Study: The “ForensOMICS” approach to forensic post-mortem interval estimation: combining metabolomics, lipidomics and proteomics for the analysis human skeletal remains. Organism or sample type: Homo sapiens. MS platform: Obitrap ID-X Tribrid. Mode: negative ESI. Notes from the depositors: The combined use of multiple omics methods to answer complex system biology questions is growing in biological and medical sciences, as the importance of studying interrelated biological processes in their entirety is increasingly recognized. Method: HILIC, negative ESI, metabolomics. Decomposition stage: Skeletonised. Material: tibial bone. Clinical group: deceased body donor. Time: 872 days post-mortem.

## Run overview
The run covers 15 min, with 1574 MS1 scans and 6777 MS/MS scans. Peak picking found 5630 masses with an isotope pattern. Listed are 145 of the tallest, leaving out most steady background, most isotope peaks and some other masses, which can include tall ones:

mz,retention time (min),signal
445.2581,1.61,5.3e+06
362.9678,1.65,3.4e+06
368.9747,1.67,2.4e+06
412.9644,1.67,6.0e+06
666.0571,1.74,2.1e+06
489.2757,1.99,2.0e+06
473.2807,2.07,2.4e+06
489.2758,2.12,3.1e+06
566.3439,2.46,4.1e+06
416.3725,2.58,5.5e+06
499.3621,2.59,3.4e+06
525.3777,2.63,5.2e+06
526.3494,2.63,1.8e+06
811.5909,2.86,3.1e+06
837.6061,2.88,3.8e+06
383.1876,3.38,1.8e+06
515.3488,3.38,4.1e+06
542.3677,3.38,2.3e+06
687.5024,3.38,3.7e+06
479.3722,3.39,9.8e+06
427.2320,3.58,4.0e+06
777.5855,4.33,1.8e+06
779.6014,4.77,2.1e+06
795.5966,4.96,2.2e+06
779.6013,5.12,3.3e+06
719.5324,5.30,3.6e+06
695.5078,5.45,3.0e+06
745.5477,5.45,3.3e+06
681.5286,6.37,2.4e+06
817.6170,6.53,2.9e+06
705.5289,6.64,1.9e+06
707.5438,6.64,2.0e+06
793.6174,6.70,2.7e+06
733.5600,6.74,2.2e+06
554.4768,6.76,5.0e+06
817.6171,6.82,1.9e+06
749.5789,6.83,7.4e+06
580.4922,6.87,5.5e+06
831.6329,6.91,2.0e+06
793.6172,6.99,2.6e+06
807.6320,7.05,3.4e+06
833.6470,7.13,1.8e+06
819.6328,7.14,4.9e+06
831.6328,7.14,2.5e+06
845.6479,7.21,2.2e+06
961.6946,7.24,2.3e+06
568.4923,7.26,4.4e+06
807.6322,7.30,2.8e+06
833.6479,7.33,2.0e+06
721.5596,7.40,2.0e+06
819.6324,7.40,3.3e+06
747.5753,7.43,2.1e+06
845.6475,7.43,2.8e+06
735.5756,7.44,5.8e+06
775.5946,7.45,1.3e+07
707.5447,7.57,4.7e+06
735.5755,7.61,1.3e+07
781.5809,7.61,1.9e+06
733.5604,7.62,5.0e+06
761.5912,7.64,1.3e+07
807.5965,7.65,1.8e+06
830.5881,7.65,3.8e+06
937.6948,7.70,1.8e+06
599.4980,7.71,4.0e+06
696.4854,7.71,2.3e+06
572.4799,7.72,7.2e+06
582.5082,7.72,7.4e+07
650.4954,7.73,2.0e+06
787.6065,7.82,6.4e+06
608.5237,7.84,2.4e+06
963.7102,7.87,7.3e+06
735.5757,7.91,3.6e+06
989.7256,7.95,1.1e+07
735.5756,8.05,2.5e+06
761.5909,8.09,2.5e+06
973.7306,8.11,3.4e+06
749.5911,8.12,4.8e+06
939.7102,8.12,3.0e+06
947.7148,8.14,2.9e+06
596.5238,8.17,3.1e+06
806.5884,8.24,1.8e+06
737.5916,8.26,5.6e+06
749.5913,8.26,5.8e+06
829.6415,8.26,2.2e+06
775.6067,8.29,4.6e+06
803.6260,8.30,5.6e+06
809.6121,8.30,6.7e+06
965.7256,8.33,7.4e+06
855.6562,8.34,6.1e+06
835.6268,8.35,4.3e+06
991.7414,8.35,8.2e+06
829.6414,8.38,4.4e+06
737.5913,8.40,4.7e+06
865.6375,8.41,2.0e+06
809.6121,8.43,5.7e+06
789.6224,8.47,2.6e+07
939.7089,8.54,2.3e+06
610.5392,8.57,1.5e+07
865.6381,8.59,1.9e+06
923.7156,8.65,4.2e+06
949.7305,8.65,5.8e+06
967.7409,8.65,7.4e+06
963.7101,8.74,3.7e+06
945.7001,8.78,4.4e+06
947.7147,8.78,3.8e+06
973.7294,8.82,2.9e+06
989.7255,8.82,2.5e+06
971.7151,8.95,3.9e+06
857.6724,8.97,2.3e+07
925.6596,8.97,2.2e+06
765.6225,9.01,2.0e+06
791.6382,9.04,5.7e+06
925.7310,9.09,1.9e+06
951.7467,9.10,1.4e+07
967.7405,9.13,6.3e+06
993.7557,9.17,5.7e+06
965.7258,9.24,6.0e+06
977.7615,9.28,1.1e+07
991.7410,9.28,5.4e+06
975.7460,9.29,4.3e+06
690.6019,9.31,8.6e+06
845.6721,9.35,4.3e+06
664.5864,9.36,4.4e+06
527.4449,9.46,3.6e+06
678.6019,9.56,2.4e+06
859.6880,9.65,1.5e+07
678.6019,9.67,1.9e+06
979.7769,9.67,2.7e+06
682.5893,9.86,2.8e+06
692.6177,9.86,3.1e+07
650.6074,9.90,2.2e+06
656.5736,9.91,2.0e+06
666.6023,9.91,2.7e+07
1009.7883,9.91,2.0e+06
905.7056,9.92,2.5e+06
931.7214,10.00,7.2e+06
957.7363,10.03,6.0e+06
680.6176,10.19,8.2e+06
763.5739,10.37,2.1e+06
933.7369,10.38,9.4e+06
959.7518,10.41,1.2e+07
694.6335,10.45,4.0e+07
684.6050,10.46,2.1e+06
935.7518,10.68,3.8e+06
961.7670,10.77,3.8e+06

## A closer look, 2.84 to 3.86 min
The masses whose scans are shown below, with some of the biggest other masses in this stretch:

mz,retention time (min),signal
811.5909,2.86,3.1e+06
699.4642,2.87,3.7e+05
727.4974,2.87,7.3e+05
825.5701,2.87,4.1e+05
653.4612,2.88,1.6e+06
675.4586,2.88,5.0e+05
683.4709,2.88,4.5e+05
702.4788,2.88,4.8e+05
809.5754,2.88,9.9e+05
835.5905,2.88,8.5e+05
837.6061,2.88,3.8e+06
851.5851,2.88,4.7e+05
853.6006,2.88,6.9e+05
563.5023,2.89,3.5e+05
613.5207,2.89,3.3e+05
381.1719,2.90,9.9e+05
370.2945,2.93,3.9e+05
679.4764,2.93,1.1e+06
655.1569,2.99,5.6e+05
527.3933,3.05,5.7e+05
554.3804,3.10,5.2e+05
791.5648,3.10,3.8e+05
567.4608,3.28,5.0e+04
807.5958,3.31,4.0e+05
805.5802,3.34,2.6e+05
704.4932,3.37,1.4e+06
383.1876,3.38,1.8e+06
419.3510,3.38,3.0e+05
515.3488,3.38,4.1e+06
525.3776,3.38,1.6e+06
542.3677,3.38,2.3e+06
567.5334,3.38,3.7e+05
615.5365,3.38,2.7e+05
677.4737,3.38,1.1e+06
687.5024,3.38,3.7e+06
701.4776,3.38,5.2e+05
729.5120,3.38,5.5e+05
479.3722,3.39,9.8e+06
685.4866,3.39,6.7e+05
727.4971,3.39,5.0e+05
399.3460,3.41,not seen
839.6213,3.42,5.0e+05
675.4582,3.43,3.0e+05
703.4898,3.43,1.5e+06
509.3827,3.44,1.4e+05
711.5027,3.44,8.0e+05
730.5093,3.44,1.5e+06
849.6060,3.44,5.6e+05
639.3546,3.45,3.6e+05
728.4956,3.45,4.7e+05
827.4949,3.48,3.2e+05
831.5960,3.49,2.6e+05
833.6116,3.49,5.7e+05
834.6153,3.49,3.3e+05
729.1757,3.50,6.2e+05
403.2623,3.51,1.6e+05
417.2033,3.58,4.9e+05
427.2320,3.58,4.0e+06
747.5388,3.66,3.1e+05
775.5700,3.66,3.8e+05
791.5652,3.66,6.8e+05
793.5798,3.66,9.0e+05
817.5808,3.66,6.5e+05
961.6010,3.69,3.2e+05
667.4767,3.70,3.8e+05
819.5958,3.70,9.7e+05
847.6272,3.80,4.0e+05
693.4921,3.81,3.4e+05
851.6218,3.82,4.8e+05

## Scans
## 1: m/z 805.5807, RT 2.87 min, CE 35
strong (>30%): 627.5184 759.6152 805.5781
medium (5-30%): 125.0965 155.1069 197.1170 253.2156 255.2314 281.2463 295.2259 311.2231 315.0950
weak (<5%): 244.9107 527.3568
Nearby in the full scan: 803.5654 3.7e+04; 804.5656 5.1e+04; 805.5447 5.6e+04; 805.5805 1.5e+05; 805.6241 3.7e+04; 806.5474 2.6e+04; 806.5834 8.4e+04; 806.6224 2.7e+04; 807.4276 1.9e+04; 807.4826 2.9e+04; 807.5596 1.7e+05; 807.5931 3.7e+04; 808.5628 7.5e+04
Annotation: Best ion formula, uncertain: C47H81O10-. This ion alone may not settle the call.
Peak formulas, by exact mass:
m/z 805.5781 C47H81O10- precursor
m/z 527.3568 C29H51O8-
m/z 311.2231 C18H31O4-
m/z 295.2259 C18H31O3-
m/z 281.2463 C18H33O2-
m/z 255.2314 C16H31O2-
m/z 253.2156 C16H29O2-
m/z 197.1170 C11H17O3-
m/z 155.1069 C9H15O2-
m/z 125.0965 C8H13O-

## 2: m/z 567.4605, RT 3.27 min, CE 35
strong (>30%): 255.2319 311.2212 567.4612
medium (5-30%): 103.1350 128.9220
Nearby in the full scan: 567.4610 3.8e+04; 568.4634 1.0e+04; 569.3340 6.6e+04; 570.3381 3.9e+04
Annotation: Best ion formula, uncertain: C34H63O6-.
Peak formulas, by exact mass:
m/z 567.4612 C34H63O6- precursor
m/z 311.2212 C18H31O4-
m/z 255.2319 C16H31O2-

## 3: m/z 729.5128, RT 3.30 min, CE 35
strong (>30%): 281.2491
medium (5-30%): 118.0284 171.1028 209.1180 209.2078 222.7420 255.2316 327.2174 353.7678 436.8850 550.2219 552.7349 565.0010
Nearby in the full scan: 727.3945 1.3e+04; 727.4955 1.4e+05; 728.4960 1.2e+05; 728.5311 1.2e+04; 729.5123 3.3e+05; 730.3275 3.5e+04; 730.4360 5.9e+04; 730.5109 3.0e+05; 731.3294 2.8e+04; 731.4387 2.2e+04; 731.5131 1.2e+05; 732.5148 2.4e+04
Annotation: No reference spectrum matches. Tentative formulas, best first: C40H73O11- 0.54; C47H69O6- 0.11. If right, neutral C40H74O11, [M-H]-. Assuming C40H73O11-: fragments: 327.2174 C18H31O5-, 281.2491 C18H33O2-, 255.2316 C16H31O2-, 209.1180 C12H17O3-, 171.1028 C9H15O3-.

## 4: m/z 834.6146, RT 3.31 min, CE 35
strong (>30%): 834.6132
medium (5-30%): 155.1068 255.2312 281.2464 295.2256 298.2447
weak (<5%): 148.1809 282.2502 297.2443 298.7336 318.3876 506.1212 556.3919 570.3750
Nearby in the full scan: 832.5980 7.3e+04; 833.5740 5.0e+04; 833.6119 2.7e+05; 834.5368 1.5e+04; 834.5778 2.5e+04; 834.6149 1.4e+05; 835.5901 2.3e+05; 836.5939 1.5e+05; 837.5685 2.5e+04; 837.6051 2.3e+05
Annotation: Best ion formula, uncertain: C49H85O10-. The selected precursor is its M+1 isotope peak.

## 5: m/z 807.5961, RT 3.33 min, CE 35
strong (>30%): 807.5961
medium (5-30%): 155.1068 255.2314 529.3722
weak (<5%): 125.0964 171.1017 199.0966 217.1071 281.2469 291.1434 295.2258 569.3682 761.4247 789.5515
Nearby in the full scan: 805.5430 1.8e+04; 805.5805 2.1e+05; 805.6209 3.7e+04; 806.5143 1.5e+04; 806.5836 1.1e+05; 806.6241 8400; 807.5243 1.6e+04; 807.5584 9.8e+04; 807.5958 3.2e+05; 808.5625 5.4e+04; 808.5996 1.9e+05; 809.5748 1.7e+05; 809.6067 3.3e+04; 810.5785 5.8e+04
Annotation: Best ion formula, uncertain: C47H83O10-.
Peak formulas, by exact mass:
m/z 807.5961 C47H83O10- precursor
m/z 569.3682 C31H53O9-
m/z 529.3722 C29H53O8-
m/z 295.2258 C18H31O3-
m/z 291.1434 C13H23O7-
m/z 281.2469 C18H33O2-
m/z 255.2314 C16H31O2-
m/z 217.1071 C10H17O5-
m/z 199.0966 C10H15O4-
m/z 171.1017 C9H15O3-
m/z 155.1068 C9H15O2-
m/z 125.0964 C8H13O-

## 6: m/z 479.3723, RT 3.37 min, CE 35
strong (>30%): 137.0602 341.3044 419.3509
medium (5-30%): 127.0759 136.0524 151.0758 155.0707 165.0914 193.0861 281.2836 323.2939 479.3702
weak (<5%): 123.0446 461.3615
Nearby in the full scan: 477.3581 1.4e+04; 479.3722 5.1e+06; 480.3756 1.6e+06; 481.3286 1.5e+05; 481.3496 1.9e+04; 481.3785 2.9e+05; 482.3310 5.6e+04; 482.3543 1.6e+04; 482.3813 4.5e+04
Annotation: Best ion formula, uncertain: C29H51O5-.
Peak formulas, by exact mass:
m/z 479.3702 C29H51O5- precursor
m/z 461.3615 C29H49O4- (H2O lost)
m/z 419.3509 C27H47O3- (C2H4O2 lost)
m/z 341.3044 C21H41O3-
m/z 323.2939 C21H39O2-
m/z 281.2836 C19H37O-
m/z 193.0861 C11H13O3-
m/z 165.0914 C10H13O2-
m/z 155.0707 C8H11O3-
m/z 151.0758 C9H11O2-
m/z 137.0602 C8H9O2-
m/z 127.0759 C7H11O2-
m/z 123.0446 C7H7O2-

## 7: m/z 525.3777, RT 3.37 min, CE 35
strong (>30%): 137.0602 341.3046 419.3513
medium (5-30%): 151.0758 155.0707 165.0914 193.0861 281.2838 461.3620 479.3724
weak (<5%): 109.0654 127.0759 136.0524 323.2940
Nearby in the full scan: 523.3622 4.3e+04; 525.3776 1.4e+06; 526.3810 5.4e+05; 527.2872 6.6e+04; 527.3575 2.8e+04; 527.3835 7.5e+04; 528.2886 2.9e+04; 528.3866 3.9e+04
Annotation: Appears at about the same time as scan 6, and together they fit one molecule, C29H52O5, as [M-H]- there and [M+HCOO]- here. So this ion is probably C30H53O7-.
Peak formulas, by exact mass:
m/z 479.3724 C29H51O5- (CH2O2 lost)
m/z 461.3620 C29H49O4- (CH2O2 + H2O lost)
m/z 419.3513 C27H47O3-
m/z 341.3046 C21H41O3-
m/z 323.2940 C21H39O2-
m/z 281.2838 C19H37O-
m/z 193.0861 C11H13O3-
m/z 165.0914 C10H13O2-
m/z 155.0707 C8H11O3-
m/z 151.0758 C9H11O2-
m/z 137.0602 C8H9O2-
m/z 127.0759 C7H11O2-

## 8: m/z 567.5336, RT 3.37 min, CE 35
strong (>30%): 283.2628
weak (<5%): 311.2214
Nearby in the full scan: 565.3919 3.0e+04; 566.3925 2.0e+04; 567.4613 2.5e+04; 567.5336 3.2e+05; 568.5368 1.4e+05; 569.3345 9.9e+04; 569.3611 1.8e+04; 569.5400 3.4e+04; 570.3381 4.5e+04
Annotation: Ion formula C36H71O4-; adduct and structure open.
Peak formulas, by exact mass:
m/z 283.2628 C18H35O2-

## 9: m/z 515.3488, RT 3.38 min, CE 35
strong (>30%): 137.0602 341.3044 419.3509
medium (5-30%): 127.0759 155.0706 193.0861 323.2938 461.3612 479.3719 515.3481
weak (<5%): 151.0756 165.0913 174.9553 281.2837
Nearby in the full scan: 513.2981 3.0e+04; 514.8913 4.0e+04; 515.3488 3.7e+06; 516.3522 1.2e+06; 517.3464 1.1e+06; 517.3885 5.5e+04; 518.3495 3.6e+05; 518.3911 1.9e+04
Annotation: Comes out with scan 6, and the two masses fit one molecule, C29H52O5, as [M-H]- there and [M+Cl]- here. That would make the ion C29H52ClO5-.
Peak formulas, by exact mass:
m/z 515.3481 C29H52ClO5- precursor
m/z 479.3719 C29H51O5- (HCl lost)
m/z 461.3612 C29H49O4-
m/z 419.3509 C27H47O3- (C2H5ClO2 lost)
m/z 341.3044 C21H41O3-
m/z 323.2938 C21H39O2-
m/z 281.2837 C19H37O-
m/z 193.0861 C11H13O3-
m/z 165.0913 C10H13O2-
m/z 155.0706 C8H11O3-
m/z 151.0756 C9H11O2-
m/z 137.0602 C8H9O2-
m/z 127.0759 C7H11O2-

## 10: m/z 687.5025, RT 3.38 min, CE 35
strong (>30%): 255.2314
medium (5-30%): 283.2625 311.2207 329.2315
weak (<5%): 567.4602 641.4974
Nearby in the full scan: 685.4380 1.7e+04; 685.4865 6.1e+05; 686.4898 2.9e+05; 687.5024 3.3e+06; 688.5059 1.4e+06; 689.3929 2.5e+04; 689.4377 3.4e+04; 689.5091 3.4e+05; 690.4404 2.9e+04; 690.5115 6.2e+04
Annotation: Ion formula C38H71O10-; adduct and structure open.
Peak formulas, by exact mass:
m/z 567.4602 C34H63O6-
m/z 329.2315 C18H33O5-
m/z 311.2207 C18H31O4-
m/z 283.2625 C18H35O2-
m/z 255.2314 C16H31O2-

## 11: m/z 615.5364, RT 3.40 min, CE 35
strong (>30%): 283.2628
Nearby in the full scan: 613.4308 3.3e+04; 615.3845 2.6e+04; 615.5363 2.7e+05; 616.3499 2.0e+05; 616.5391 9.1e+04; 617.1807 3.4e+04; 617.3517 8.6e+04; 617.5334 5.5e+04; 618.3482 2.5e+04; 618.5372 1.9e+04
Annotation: Ion formula C40H71O4-; adduct and structure open. A better scan would help confirm this.
Peak formulas, by exact mass:
m/z 283.2628 C18H35O2-

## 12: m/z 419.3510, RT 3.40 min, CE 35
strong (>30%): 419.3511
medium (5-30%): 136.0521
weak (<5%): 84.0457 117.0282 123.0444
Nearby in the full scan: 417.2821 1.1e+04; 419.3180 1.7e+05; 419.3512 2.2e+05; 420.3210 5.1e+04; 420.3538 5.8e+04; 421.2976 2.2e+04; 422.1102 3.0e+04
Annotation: Comes out with scan 6, whose fragments include this mass, so it may be a piece formed before the scan. From this scan alone: Best ion formula, uncertain: C27H47O3-. This ion alone may not settle the call.
Peak formulas, by exact mass:
m/z 419.3511 C27H47O3- precursor
m/z 123.0444 C7H7O2-

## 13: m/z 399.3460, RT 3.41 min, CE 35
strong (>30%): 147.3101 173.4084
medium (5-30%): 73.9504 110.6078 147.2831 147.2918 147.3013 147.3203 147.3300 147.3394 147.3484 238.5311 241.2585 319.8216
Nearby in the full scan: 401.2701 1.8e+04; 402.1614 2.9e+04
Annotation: Ion formula C24H47O4-; adduct and structure open. A better scan would help confirm this. Much of the strong signal is not assigned to this ion.

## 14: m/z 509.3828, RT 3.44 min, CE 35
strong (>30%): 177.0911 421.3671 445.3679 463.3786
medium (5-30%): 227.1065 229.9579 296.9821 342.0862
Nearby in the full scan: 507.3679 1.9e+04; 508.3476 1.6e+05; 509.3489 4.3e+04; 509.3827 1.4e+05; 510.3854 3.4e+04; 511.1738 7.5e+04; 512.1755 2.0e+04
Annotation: Ion formula C30H53O6-; adduct and structure open.
Peak formulas, by exact mass:
m/z 463.3786 C29H51O4- (CH2O2 lost)
m/z 445.3679 C29H49O3- (CH2O2 + H2O lost)
m/z 421.3671 C27H49O3- (C3H4O3 lost)
m/z 227.1065 C15H15O2-
m/z 177.0911 C11H13O2-

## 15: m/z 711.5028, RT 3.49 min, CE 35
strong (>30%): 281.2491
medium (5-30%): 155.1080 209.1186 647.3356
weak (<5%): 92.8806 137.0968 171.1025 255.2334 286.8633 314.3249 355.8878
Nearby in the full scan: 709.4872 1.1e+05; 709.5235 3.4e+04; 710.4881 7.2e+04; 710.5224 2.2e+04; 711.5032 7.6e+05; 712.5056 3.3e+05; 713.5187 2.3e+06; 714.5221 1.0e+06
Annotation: Best ion formula, uncertain: C40H71O10-.
Peak formulas, by exact mass:
m/z 281.2491 C18H33O2-
m/z 255.2334 C16H31O2-
m/z 209.1186 C12H17O3-
m/z 155.1080 C9H15O2-
m/z 137.0968 C9H13O-

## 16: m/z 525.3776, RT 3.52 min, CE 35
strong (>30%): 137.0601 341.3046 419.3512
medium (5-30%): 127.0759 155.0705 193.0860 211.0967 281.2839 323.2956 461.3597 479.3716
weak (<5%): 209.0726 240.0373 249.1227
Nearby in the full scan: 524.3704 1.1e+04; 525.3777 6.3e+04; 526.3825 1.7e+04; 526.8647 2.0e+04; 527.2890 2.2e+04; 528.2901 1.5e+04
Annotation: Elutes with scan 6, and together they fit one molecule, C29H52O5, as [M-H]- there and [M+HCOO]- here. So this ion is probably C30H53O7-.
Peak formulas, by exact mass:
m/z 479.3716 C29H51O5- (CH2O2 lost)
m/z 461.3597 C29H49O4- (CH2O2 + H2O lost)
m/z 419.3512 C27H47O3-
m/z 341.3046 C21H41O3-
m/z 323.2956 C21H39O2-
m/z 281.2839 C19H37O-
m/z 211.0967 C11H15O4-
m/z 193.0860 C11H13O3-
m/z 155.0705 C8H11O3-
m/z 137.0601 C8H9O2-
m/z 127.0759 C7H11O2-

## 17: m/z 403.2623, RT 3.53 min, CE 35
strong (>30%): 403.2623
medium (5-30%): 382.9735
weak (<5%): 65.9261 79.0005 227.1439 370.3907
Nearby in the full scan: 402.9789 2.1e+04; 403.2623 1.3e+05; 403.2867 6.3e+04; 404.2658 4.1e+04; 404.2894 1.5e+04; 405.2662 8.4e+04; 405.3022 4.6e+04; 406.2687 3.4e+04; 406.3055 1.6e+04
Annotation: Ion formula C28H35O2-; adduct and structure open. A better scan would help confirm this.

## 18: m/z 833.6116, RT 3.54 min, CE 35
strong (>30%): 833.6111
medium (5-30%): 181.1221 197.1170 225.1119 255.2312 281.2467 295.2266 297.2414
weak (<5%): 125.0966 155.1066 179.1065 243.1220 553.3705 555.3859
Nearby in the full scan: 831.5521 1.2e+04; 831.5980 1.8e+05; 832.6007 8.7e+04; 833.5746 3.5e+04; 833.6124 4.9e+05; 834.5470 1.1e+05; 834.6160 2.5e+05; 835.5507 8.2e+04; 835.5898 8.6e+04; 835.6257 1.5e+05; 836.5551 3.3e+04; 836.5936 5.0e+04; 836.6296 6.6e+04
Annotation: Best ion formula, uncertain: C49H85O10-.
Peak formulas, by exact mass:
m/z 833.6111 C49H85O10- precursor
m/z 555.3859 C31H55O8-
m/z 553.3705 C31H53O8-
m/z 297.2414 C18H33O3-
m/z 295.2266 C18H31O3-
m/z 281.2467 C18H33O2-
m/z 255.2312 C16H31O2-
m/z 243.1220 C12H19O5-
m/z 225.1119 C12H17O4-
m/z 197.1170 C11H17O3-
m/z 181.1221 C11H17O2-
m/z 179.1065 C11H15O2-
m/z 155.1066 C9H15O2-
m/z 125.0966 C8H13O-

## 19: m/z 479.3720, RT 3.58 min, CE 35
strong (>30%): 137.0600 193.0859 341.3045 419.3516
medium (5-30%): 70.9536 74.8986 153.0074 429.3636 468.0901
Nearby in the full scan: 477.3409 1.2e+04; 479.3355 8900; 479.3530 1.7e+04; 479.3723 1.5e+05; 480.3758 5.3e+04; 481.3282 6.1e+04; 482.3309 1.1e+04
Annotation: Best ion formula, uncertain: C29H51O5-.
Peak formulas, by exact mass:
m/z 419.3516 C27H47O3- (C2H4O2 lost)
m/z 341.3045 C21H41O3-
m/z 193.0859 C11H13O3-
m/z 137.0600 C8H9O2-

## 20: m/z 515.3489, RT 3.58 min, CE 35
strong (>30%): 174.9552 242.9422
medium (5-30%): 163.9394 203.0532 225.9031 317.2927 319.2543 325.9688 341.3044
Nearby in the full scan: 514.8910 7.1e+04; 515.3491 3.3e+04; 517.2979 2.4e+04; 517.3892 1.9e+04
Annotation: This mass peaks at the same time as that of scan 6, and together they fit one molecule, C29H52O5, as [M-H]- there and [M+Cl]- here. That would make the ion C29H52ClO5-.

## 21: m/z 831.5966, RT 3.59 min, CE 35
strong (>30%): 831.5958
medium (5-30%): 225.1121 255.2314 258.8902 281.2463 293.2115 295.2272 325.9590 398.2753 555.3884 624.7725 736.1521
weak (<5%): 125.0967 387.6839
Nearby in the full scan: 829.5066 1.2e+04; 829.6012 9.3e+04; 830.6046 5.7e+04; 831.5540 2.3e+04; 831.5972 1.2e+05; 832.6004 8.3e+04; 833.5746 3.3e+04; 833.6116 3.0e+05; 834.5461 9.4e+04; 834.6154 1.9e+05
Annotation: C47H84NaO10-; most likely C47H86O10 as [M+Na-2H]-. No structure assigned. This ion alone may not settle the call.
Peak formulas, by exact mass:
m/z 831.5958 C47H84NaO10- precursor
m/z 255.2314 C16H31O2-
m/z 125.0967 C8H13O-

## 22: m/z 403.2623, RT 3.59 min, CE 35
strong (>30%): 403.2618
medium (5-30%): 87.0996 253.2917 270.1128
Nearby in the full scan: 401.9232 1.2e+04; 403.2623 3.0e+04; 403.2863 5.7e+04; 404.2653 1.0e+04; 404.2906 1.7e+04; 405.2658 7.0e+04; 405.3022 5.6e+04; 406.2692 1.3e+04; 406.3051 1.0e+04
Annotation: Ion formula C28H35O2-; adduct and structure open. A better scan would help confirm this. The spectrum may be mixed.

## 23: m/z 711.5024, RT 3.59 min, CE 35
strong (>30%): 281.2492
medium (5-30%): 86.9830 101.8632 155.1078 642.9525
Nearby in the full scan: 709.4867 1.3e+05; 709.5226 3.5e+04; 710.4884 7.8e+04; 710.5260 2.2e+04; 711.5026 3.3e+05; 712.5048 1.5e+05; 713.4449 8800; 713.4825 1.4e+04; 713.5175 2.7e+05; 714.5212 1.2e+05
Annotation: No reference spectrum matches. Tentative formulas, best first: C40H71O10- 0.55. If right, neutral C40H72O10, [M-H]-. Assuming C40H71O10-: peaks explained: 281.2492 C18H33O2-, 155.1078 C9H15O2-.

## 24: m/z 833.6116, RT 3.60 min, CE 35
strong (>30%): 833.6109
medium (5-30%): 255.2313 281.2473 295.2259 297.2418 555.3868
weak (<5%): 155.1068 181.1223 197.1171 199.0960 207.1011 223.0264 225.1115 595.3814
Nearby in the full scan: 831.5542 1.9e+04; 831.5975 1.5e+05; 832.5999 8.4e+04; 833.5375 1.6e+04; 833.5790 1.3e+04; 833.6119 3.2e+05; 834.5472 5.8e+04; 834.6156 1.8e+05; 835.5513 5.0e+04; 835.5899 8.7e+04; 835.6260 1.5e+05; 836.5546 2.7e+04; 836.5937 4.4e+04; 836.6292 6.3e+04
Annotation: Best ion formula, uncertain: C49H85O10-.
Peak formulas, by exact mass:
m/z 833.6109 C49H85O10- precursor
m/z 595.3814 C33H55O9-
m/z 555.3868 C31H55O8-
m/z 297.2418 C18H33O3-
m/z 295.2259 C18H31O3-
m/z 281.2473 C18H33O2-
m/z 255.2313 C16H31O2-
m/z 225.1115 C12H17O4-
m/z 207.1011 C12H15O3-
m/z 199.0960 C10H15O4-
m/z 197.1171 C11H17O3-
m/z 181.1223 C11H17O2-
m/z 155.1068 C9H15O2-

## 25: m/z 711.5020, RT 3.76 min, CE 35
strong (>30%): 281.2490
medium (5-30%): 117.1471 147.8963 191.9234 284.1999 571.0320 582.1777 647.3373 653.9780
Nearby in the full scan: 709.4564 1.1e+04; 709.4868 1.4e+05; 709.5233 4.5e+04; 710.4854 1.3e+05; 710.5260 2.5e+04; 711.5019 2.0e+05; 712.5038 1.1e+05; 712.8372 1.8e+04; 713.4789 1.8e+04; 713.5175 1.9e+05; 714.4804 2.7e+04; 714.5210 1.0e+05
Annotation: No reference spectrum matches. Tentative formulas, best first: C40H71O10- 0.11; C47H67O5- 0.09.

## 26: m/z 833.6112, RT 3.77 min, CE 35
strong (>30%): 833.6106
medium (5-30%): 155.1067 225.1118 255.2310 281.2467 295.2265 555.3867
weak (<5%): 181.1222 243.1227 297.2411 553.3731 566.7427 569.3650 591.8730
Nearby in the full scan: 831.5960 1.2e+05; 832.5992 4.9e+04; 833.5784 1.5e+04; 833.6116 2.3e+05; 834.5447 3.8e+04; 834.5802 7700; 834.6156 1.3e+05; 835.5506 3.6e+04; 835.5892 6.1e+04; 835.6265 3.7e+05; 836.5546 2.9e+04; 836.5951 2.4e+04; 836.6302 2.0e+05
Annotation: Best ion formula, uncertain: C49H85O10-.
Peak formulas, by exact mass:
m/z 833.6106 C49H85O10- precursor
m/z 569.3650 C31H53O9-
m/z 555.3867 C31H55O8-
m/z 553.3731 C31H53O8-
m/z 297.2411 C18H33O3-
m/z 295.2265 C18H31O3-
m/z 281.2467 C18H33O2-
m/z 255.2310 C16H31O2-
m/z 243.1227 C12H19O5-
m/z 225.1118 C12H17O4-
m/z 181.1222 C11H17O2-
m/z 155.1067 C9H15O2-

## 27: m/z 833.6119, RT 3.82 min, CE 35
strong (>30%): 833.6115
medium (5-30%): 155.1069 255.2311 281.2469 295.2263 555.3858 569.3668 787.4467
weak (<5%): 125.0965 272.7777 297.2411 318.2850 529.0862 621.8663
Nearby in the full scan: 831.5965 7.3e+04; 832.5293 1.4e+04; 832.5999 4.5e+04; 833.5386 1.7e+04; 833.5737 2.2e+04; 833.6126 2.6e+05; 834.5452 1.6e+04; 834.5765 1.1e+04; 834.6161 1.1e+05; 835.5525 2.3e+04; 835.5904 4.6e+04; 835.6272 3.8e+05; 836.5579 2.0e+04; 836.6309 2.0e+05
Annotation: Best ion formula, uncertain: C49H85O10-.
Peak formulas, by exact mass:
m/z 833.6115 C49H85O10- precursor
m/z 569.3668 C31H53O9-
m/z 555.3858 C31H55O8-
m/z 297.2411 C18H33O3-
m/z 295.2263 C18H31O3-
m/z 281.2469 C18H33O2-
m/z 255.2311 C16H31O2-
m/z 155.1069 C9H15O2-
m/z 125.0965 C8H13O-

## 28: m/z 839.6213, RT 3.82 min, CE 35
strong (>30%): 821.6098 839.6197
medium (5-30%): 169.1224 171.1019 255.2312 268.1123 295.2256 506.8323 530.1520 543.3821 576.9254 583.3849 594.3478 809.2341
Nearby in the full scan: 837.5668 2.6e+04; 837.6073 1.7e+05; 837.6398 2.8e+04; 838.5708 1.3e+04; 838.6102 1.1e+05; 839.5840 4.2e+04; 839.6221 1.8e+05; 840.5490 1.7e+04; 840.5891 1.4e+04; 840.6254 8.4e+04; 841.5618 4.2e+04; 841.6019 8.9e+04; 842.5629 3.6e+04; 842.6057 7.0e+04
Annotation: Best ion formula, uncertain: C48H87O11-. This ion alone may not settle the call.
Peak formulas, by exact mass:
m/z 839.6197 C48H87O11- precursor
m/z 821.6098 C48H85O10- (H2O lost)
m/z 583.3849 C32H55O9-
m/z 295.2256 C18H31O3-
m/z 255.2312 C16H31O2-
m/z 171.1019 C9H15O3-
m/z 169.1224 C10H17O2-

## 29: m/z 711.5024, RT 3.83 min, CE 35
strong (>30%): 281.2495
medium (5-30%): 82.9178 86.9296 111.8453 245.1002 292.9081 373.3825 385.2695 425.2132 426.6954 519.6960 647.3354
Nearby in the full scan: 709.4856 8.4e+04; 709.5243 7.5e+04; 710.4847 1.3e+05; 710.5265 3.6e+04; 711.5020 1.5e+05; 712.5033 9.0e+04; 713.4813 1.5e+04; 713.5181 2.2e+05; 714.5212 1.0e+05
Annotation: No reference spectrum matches. Tentative formulas, best first: C40H71O10- 0.24.

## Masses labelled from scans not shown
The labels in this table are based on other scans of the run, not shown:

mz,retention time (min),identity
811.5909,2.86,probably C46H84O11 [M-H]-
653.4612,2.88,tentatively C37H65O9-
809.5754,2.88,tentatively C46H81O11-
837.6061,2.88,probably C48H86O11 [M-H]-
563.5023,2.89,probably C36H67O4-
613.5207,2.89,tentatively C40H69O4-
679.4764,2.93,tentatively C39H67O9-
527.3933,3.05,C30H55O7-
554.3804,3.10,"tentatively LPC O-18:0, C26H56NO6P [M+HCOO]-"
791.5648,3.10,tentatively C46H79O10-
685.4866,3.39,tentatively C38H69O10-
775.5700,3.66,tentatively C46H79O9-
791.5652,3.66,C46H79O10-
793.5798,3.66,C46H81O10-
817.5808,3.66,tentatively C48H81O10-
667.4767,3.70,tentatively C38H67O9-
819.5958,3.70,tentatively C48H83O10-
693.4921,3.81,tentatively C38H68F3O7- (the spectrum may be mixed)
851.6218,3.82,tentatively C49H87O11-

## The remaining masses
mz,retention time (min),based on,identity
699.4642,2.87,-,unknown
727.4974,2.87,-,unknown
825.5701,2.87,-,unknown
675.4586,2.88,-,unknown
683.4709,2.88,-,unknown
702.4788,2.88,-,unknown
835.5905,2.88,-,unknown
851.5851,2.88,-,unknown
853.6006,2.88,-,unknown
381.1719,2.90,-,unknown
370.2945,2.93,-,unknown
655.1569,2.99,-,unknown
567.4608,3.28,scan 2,tentatively C34H63O6-
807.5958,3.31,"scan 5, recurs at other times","tentatively C47H83O10- (perhaps background, or a peak's tail)"
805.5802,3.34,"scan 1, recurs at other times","tentatively C47H81O10- (perhaps background, or a peak's tail)"
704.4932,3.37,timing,probably [M+NO3]- of the molecule that gives 687.5024 (C37H70O8)
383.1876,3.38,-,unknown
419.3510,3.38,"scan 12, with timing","C27H47O3-, probably an in-source fragment of the molecule that gives 479.3722 (tentatively C29H52O5)"
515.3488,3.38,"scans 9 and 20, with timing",probably [M+Cl]- of the molecule that gives 479.3722 (tentatively C29H52O5)
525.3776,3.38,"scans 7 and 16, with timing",probably [M+HCOO]- of the molecule that gives 479.3722 (tentatively C29H52O5)
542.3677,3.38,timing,probably [M+NO3]- of the molecule that gives 479.3722 (tentatively C29H52O5)
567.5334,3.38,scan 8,C36H71O4-
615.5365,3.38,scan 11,probably C40H71O4-
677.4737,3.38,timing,probably [M+Cl]- of the molecule that gives 687.5024 (C37H70O8)
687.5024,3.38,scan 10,"C38H71O10-, which with 677.4737 and 704.4932 fits [M+HCOO]- of C37H70O8"
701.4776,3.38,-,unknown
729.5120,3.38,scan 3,unknown
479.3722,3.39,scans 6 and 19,"tentatively C29H51O5-, which with 525.3776, 515.3488, 542.3677 and 419.3510 fits [M-H]- of C29H52O5"
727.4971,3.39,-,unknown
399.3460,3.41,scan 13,"probably C24H47O4- (the spectrum may be mixed) (not in the survey scan, so doubtful)"
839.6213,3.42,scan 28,tentatively C48H87O11-
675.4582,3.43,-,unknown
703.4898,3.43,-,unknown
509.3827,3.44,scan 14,C30H53O6-
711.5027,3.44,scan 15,tentatively C40H71O10-
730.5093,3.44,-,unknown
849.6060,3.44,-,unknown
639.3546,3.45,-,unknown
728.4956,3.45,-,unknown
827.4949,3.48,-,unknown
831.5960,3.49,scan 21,probably C47H86O10 [M+Na-2H]-
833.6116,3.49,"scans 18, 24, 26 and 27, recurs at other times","tentatively C49H85O10- (perhaps background, or a peak's tail)"
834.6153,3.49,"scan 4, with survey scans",probably an isotope peak of 833.6116
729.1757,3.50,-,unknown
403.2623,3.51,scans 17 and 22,probably C28H35O2-
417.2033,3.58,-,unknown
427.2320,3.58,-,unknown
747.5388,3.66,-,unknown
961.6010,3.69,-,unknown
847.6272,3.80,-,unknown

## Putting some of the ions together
- At 3.38 min, 3 masses probably come from one molecule, C37H70O8: 687.5024 [M+HCOO]-, 677.4737 [M+Cl]- and 704.4932 [M+NO3]-.
- At 3.39 min, 5 masses probably come from one molecule, C29H52O5: 479.3722 [M-H]-, 525.3776 [M+HCOO]-, 515.3488 [M+Cl]-, 542.3677 [M+NO3]- and 419.3510 fragment.